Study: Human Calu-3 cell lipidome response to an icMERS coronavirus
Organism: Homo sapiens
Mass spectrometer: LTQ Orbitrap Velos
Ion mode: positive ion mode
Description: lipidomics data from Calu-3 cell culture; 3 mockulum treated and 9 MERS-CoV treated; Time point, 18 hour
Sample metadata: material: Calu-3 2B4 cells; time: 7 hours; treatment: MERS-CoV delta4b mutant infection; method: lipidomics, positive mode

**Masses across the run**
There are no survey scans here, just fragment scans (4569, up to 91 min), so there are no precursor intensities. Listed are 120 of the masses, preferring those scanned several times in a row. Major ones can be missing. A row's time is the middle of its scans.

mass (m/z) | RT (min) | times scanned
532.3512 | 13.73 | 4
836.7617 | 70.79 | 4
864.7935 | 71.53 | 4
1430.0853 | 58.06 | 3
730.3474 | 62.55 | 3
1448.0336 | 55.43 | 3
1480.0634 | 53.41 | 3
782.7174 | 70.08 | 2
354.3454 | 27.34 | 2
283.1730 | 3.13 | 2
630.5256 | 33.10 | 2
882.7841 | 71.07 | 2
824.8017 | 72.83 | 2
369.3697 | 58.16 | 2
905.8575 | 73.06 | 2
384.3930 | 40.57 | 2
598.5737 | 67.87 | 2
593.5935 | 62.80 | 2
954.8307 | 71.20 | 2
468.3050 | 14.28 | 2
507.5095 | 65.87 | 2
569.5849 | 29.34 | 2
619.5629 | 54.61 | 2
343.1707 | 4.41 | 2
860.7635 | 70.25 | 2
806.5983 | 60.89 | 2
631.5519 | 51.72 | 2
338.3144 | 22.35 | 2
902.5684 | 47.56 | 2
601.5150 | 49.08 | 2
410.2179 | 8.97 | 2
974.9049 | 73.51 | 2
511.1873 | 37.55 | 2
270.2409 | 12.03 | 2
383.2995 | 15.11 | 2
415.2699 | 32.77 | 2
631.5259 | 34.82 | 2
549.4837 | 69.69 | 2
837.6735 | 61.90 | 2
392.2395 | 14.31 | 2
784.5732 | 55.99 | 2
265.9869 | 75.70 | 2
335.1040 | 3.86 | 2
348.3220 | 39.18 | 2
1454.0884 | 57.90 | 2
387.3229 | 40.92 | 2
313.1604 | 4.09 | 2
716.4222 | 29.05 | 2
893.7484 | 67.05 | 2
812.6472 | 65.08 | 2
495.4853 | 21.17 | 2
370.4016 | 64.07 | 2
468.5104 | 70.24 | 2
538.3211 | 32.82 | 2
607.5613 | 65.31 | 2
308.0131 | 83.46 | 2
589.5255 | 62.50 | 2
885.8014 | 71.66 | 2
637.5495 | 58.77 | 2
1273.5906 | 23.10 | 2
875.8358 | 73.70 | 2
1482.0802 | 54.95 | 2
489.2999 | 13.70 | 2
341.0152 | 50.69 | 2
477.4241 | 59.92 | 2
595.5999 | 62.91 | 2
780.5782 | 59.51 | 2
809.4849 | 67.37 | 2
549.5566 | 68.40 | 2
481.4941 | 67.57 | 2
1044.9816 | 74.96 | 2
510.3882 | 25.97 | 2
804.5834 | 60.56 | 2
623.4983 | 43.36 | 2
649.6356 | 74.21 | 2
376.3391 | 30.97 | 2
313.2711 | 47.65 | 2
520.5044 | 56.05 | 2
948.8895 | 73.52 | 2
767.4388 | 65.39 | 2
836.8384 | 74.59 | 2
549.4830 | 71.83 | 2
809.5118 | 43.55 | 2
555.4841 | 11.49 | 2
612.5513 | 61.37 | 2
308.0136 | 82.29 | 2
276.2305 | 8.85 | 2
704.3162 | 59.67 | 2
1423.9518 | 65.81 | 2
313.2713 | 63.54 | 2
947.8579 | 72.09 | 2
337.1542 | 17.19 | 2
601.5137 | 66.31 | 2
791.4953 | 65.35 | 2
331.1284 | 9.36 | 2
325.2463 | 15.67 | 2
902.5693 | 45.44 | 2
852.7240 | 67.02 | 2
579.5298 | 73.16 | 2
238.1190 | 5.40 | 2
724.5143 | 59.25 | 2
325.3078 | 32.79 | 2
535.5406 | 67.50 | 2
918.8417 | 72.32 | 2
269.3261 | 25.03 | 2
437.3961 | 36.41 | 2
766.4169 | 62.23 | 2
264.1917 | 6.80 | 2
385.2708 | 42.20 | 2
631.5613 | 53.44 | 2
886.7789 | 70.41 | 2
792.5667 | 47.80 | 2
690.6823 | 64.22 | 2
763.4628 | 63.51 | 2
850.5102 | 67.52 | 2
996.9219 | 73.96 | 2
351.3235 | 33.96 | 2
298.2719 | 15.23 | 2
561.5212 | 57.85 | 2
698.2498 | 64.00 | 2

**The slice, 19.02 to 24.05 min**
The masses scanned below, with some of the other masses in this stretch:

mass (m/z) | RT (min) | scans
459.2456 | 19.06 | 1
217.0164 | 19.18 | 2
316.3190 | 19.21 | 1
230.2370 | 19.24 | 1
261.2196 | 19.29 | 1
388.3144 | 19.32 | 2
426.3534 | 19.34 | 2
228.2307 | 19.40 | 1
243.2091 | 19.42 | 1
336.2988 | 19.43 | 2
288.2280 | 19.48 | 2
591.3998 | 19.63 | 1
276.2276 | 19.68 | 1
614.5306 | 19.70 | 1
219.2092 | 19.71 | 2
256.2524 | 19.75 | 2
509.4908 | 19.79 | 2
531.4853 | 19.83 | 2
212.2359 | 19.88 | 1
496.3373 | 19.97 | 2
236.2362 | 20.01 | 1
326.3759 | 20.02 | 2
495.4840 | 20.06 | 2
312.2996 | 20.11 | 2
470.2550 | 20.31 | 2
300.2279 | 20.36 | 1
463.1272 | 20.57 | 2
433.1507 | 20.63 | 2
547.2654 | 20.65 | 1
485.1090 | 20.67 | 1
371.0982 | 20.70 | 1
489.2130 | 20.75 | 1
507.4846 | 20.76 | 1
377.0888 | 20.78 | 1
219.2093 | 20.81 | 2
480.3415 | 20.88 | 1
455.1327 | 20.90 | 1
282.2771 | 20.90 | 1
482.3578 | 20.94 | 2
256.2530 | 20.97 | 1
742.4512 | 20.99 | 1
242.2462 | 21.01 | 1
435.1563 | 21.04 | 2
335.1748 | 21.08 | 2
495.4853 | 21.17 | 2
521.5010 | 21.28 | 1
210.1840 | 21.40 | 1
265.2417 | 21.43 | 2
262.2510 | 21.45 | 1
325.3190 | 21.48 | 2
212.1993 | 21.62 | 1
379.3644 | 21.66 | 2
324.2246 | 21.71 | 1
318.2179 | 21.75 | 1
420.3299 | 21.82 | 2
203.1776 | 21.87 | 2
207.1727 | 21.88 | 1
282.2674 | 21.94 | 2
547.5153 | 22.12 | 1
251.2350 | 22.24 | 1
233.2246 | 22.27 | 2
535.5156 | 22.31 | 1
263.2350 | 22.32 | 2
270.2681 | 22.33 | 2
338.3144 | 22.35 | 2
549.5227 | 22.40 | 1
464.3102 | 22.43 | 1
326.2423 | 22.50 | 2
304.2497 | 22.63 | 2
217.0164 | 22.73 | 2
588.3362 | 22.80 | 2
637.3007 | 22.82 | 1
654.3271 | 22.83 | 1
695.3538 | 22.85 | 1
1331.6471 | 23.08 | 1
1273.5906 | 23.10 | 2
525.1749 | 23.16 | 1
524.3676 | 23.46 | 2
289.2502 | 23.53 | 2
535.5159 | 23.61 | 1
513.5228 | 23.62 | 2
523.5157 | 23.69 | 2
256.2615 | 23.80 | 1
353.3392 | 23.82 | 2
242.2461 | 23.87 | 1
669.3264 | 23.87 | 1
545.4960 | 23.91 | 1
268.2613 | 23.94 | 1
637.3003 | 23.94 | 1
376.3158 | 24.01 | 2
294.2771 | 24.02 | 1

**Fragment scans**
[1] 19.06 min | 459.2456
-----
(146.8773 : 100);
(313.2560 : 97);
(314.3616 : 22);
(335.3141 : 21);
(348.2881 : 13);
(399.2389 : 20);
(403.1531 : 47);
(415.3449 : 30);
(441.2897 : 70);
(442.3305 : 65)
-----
Best ion formula, uncertain: C21H41NaO7P+. A better scan would help confirm this.

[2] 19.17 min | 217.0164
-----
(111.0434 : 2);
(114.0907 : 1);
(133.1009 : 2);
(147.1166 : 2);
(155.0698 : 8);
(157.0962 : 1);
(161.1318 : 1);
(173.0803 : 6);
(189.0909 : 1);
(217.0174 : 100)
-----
Fragments with one fitting formula: 111.0434 C6H7O2+.

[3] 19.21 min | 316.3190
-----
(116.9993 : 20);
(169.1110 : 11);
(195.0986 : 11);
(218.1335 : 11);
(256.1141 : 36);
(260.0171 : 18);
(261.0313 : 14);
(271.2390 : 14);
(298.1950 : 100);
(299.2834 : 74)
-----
No confident match or formula.

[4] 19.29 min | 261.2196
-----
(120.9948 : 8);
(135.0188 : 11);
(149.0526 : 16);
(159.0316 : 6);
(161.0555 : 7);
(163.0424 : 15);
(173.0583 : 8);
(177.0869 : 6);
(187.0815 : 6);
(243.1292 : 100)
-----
Best ion formula, uncertain: C18H29O+. A better scan would help confirm this. Some main peaks are unassigned, so the spectrum may be mixed.

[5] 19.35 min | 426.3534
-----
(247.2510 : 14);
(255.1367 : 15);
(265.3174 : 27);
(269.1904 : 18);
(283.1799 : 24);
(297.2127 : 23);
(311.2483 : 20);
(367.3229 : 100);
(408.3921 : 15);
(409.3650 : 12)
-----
Composition C25H48NO4+; not identified further. A better scan would help confirm this.

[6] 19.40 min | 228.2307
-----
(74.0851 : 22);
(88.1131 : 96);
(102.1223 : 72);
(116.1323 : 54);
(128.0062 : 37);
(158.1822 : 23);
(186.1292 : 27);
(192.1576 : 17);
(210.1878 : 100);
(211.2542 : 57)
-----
Best ion formula, uncertain: C14H30NO+. A better scan would help confirm this. Some main peaks are unassigned, so the spectrum may be mixed.

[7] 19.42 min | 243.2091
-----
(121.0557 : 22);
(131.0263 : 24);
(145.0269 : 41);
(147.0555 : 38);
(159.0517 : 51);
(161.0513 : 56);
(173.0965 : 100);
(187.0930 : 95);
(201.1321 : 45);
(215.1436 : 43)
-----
Composition C18H27+; not identified further. A better scan would help confirm this. Some main peaks are unassigned, so the spectrum may be mixed.

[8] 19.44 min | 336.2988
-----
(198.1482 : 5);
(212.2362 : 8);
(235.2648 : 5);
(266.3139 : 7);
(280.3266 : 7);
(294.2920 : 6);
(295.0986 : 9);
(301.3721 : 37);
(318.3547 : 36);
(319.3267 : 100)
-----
Best ion formula, uncertain: C20H38N3O+. A better scan would help confirm this. Some main peaks are unassigned, so the spectrum may be mixed.

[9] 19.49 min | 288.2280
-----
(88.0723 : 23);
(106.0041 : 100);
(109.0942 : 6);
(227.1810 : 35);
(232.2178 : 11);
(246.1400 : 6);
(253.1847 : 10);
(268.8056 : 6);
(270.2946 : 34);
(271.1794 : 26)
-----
Best ion formula, uncertain: C17H31NNaO+. Another ion of the same compound would help confirm this. Some main peaks are unassigned, so the spectrum may be mixed.

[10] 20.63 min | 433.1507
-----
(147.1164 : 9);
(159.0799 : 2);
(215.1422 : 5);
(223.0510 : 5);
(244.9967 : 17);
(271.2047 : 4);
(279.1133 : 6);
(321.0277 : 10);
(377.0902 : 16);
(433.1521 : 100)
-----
Formula candidates: C24H27NaO4P+ 0.16. Mass differences fit C4H8 to 377.0902. Fragments with one fitting formula: 147.1164 C11H15+.

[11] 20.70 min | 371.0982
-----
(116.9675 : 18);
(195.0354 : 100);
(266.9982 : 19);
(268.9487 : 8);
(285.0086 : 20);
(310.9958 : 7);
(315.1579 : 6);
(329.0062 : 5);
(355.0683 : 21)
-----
Reads as siloxane background ion.

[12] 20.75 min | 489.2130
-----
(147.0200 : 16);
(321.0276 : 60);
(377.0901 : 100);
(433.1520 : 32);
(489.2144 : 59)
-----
Formula candidates: C23H39O7P2+ 0.44; C28H35NaO4P+ 0.12. Mass differences fit C4H8 to 433.1520.

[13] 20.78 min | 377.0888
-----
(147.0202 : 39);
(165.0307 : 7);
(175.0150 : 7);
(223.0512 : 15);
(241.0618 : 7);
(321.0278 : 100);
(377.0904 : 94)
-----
Reads as metal adduct ion.

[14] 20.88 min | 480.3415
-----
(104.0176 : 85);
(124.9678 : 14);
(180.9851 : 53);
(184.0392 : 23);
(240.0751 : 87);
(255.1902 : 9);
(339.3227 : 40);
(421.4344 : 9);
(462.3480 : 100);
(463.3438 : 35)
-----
Best ion formula, uncertain: C24H51NO6P+.

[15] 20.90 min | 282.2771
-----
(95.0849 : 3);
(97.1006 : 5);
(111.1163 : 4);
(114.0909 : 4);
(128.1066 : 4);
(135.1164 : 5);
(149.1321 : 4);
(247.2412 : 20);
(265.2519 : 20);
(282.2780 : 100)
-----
Tentatively the lipid FA 18:1 amide (C18H35NO, [M+H]+).
Annotated peaks:
- 95.0849: C7H11+
- 97.1006: C7H13+
- 111.1163: C8H15+
- 114.0909: C6H12NO+
- 128.1066: C7H14NO+
- 135.1164: C10H15+
- 149.1321: C11H17+
- 247.2412: C18H31+ (loss of H2O + NH3)
- 265.2519: C18H33O+ (loss of NH3)
- 282.2780: C18H36NO+ precursor

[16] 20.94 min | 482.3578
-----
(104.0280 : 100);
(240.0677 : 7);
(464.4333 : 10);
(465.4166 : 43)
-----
Composition C24H53NO6P+; not identified further. A better scan would help confirm this.

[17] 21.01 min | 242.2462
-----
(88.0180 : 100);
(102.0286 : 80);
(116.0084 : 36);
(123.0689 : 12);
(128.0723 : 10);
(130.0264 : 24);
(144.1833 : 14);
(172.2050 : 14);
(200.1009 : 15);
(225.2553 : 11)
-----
Best ion formula, uncertain: C15H32NO+. Some main peaks are unassigned, so the spectrum may be mixed.

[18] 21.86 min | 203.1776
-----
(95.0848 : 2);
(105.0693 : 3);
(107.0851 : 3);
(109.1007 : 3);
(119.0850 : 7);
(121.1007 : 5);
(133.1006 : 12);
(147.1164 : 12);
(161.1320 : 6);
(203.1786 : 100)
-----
Composition C15H23+; not identified further.
Annotated peaks:
- 95.0848: C7H11+
- 105.0693: C8H9+ (loss of C7H14)
- 107.0851: C8H11+ (loss of C7H12)
- 109.1007: C8H13+ (loss of C7H10)
- 119.0850: C9H11+ (loss of C6H12)
- 121.1007: C9H13+ (loss of C6H10)
- 133.1006: C10H13+ (loss of C5H10)
- 147.1164: C11H15+ (loss of C4H8)
- 161.1320: C12H17+ (loss of C3H6)
- 203.1786: C15H23+ precursor

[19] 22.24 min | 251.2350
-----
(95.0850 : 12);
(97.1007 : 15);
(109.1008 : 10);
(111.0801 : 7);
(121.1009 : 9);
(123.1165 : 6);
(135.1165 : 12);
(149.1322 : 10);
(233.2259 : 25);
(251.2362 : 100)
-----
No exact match. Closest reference: Lactobacillic acid, CCCCCCC1CC1CCCCCCCCCC(=O)O ([M+H-H2O]+ 279.2682), shifted by -28.0313 (-C2H4). Ion formula C17H31O+.
Annotated peaks:
- 95.0850: C7H11+
- 97.1007: C7H13+
- 109.1008: C8H13+
- 111.0801: C7H11O+
- 121.1009: C9H13+
- 123.1165: C9H15+
- 135.1165: C10H15+
- 149.1322: C11H17+
- 233.2259: C17H29+ (loss of H2O)
- 251.2362: C17H31O+ precursor

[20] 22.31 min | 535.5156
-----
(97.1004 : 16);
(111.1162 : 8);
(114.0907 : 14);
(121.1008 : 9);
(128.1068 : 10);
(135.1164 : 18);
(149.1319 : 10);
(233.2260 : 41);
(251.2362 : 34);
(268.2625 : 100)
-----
Composition C34H67N2O2+; not identified further. Class: Fatty Acyls.
Annotated peaks:
- 97.1004: C7H13+
- 111.1162: C8H15+
- 114.0907: C6H12NO+
- 121.1008: C9H13+
- 128.1068: C7H14NO+
- 135.1164: C10H15+
- 149.1319: C11H17+
- 233.2260: C17H29+
- 251.2362: C17H31O+
- 268.2625: C17H34NO+

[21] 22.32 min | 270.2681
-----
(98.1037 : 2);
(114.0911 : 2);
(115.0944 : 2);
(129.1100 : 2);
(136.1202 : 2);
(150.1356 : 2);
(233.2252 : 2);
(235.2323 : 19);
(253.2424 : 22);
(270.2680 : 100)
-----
Mass differences fit NH3 to 253.2424, H2O + NH3 to 235.2323.

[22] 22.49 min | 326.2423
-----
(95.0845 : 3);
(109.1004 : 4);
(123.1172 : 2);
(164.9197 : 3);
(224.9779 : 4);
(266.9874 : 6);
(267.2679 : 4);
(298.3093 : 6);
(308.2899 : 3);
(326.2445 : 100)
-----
Fragments with one fitting formula: 109.1004 C8H13+.

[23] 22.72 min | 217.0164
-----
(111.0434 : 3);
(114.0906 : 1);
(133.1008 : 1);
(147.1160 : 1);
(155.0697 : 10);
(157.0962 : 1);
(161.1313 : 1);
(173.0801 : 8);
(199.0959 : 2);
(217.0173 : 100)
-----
No annotation.

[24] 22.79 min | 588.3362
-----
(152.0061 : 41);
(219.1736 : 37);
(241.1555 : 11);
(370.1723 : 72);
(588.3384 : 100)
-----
[M+Na]+ of C33H47N3O5, probably CC(C)(C)c1cc(Cn2c(=O)[nH]c(=O)n(Cc3cc(C(C)(C)C)c(O)c(C(C)(C)C)c3)c2=O)cc(C(C)(C)C)c1O. Class: Benzene and substituted derivatives.
Annotated peaks:
- 152.0061: C3H3N3NaO3+
- 219.1736: C15H23O+ (piece *Cc1cc(C(C)(C)C)c(O)c(C(C)(C)C)c1)
- 241.1555: C15H22NaO+
- 370.1723: C18H25N3NaO4+
- 588.3384: C33H47N3NaO5+ precursor
Structure candidates for C33H47N3O5 [M+Na]+, most likely first:
- CC(C)(C)c1cc(Cn2c(=O)[nH]c(=O)n(Cc3cc(C(C)(C)C)c(O)c(C(C)(C)C)c3)c2=O)cc(C(C)(C)C)c1O, p=0.75
- not listed, p=0.25

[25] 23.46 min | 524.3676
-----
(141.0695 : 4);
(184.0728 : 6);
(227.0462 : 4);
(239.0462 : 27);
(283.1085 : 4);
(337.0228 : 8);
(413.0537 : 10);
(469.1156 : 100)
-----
Composition C26H55NO7P+; not identified further. Some main peaks are unassigned, so the spectrum may be mixed.

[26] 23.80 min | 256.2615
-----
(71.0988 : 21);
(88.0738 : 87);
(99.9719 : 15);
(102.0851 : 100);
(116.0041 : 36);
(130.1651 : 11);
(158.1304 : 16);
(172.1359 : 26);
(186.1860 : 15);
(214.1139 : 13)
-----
Best ion formula, uncertain: C16H34NO+.

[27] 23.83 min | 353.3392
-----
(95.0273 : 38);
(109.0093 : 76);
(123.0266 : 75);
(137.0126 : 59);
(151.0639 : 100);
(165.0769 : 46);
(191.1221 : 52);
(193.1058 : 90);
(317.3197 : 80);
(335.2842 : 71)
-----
Composition C23H45O2+; not identified further. A better scan would help confirm this. Some main peaks are unassigned, so the spectrum may be mixed.

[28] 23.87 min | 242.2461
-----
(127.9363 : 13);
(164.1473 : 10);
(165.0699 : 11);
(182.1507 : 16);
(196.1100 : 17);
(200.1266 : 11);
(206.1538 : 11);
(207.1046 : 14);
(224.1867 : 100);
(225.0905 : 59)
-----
Best ion formula, uncertain: C15H32NO+. A better scan would help confirm this. Some main peaks are unassigned, so the spectrum may be mixed.

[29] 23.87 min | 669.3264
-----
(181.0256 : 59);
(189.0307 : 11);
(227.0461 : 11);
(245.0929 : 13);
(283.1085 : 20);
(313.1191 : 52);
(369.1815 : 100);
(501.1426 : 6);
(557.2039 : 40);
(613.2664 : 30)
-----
Formula candidates: C34H55O9P2+ 0.18. Mass differences fit C4H8 to 613.2664.

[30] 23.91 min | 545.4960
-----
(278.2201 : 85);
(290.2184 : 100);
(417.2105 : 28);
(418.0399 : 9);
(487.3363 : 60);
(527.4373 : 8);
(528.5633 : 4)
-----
Best ion formula, uncertain: C33H66N2NaO2+. Another ion of the same compound would help confirm this. Some main peaks are unassigned, so the spectrum may be mixed.

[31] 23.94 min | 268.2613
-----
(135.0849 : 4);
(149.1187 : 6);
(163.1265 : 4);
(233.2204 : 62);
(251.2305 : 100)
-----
Best ion formula, uncertain: C17H34NO+. A better scan would help confirm this. Some main peaks are unassigned, so the spectrum may be mixed.

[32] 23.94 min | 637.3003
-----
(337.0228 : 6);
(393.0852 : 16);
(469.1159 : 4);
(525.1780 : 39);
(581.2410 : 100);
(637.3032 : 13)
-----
Formula candidates: C27H50NaO15+ 0.67. If right, neutral C27H50O15, [M+Na]+. Under C27H50NaO15+: fragments: 581.2410 C23H42NaO15+, 525.1780 C19H34NaO15+, 469.1159 C15H26NaO15+, 393.0852 C11H21O15+. Mass differences fit C4H8 to 581.2410.

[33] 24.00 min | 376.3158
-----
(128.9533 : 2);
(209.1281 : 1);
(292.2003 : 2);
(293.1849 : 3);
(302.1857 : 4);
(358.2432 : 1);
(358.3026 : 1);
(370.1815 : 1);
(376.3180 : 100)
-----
Best ion formula, uncertain: C22H43NNaO2+. Another ion of the same compound would help confirm this.

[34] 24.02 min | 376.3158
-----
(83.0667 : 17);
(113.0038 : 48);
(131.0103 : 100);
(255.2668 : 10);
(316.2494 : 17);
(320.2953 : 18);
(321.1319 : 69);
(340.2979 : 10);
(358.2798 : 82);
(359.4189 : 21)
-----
Best ion formula, uncertain: C22H43NNaO2+. Another ion of the same compound would help confirm this.

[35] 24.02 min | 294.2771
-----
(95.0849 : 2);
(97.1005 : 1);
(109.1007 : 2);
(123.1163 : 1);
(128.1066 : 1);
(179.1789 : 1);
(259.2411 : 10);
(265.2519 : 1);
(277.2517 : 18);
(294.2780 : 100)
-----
Composition C19H36NO+; not identified further.
Annotated peaks:
- 95.0849: C7H11+
- 97.1005: C7H13+
- 109.1007: C8H13+
- 123.1163: C9H15+
- 128.1066: C7H14NO+
- 179.1789: C13H23+
- 259.2411: C19H31+ (loss of H2O + NH3)
- 265.2519: C18H33O+ (loss of CH3N)
- 277.2517: C19H33O+ (loss of NH3)
- 294.2780: C19H36NO+ precursor

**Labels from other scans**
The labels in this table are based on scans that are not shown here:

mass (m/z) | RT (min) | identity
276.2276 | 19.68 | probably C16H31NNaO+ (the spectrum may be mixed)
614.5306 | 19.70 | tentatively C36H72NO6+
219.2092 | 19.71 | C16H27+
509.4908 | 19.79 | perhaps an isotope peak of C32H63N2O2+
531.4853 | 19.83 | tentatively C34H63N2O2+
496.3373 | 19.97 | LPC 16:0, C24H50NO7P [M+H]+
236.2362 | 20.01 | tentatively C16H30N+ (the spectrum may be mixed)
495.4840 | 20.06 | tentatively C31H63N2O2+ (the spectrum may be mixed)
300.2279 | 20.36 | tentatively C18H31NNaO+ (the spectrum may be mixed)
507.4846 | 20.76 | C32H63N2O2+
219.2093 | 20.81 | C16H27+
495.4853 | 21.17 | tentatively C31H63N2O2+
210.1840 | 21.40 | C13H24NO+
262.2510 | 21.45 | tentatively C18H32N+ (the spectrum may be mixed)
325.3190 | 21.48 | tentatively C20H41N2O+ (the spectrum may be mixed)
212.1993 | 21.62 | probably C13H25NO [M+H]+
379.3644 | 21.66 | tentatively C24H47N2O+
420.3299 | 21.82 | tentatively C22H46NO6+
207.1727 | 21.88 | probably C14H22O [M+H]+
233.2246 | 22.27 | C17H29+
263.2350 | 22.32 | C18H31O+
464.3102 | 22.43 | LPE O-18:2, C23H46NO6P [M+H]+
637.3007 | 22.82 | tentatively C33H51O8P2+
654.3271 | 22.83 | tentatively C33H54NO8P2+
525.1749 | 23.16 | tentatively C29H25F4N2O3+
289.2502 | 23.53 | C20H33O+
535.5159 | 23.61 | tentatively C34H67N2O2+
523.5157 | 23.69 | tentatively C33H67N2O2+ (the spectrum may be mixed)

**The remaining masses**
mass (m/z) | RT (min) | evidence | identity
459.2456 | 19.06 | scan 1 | tentatively C21H41NaO7P+
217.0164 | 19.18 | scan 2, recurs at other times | unassigned (perhaps background, or a peak's tail)
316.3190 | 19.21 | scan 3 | unassigned
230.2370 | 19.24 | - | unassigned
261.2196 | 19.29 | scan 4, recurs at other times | tentatively C18H29O+ (the spectrum may be mixed) (perhaps background, or a peak's tail)
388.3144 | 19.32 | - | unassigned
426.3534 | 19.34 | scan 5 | probably C25H48NO4+
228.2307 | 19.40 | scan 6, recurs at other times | tentatively C14H30NO+ (the spectrum may be mixed) (perhaps background, or a peak's tail)
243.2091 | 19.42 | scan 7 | probably C18H27+ (the spectrum may be mixed)
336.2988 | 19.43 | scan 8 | tentatively C20H38N3O+ (the spectrum may be mixed)
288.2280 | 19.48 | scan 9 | tentatively C17H31NNaO+ (the spectrum may be mixed)
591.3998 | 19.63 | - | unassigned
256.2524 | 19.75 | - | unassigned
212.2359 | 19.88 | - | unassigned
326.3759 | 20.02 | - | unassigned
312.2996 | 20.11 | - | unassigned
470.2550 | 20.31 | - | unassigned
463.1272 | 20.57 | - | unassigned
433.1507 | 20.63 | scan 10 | unassigned
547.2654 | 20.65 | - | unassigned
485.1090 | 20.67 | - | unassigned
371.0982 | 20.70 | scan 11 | probably a siloxane background ion
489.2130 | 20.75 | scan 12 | unassigned
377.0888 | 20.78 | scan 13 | probably a metal adduct ion
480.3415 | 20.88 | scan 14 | tentatively C24H51NO6P+
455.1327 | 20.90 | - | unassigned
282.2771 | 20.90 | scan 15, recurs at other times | tentatively FA 18:1 amide, C18H35NO [M+H]+, usually a lab contaminant (perhaps background, or a peak's tail)
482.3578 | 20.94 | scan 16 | probably C24H53NO6P+
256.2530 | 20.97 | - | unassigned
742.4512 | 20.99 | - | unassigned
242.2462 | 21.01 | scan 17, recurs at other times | tentatively C15H32NO+ (the spectrum may be mixed) (perhaps background, or a peak's tail)
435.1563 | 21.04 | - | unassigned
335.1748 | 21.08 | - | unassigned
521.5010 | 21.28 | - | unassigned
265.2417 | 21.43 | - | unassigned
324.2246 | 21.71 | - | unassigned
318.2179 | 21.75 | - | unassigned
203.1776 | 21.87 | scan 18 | C15H23+
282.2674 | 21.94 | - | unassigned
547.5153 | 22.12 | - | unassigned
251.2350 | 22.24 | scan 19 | C17H31O+
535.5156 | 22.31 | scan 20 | C34H67N2O2+
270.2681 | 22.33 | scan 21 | unassigned
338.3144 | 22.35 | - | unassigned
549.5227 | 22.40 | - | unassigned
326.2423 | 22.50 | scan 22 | unassigned
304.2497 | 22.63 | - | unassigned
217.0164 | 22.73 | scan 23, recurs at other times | unassigned (perhaps background, or a peak's tail)
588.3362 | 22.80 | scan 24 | likely CC(C)(C)c1cc(Cn2c(=O)[nH]c(=O)n(Cc3cc(C(C)(C)C)c(O)c(C(C)(C)C)c3)c2=O)cc(C(C)(C)C)c1O, C33H47N3O5 [M+Na]+, usually a lab contaminant
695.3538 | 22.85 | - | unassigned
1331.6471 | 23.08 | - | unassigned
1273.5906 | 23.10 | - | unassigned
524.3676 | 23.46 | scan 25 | probably C26H55NO7P+ (the spectrum may be mixed)
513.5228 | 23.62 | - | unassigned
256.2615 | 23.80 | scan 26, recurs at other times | tentatively C16H34NO+ (perhaps background, or a peak's tail)
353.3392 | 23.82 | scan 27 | probably C23H45O2+ (the spectrum may be mixed)
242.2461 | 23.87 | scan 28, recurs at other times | tentatively C15H32NO+ (the spectrum may be mixed) (perhaps background, or a peak's tail)
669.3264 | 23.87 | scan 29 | unassigned
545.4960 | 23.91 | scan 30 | tentatively C33H66N2NaO2+ (the spectrum may be mixed)
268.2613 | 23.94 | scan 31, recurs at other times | tentatively C17H34NO+ (the spectrum may be mixed) (perhaps background, or a peak's tail)
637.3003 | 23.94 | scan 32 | unassigned
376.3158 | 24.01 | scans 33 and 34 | tentatively C22H43NNaO2+
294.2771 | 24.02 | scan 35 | C19H36NO+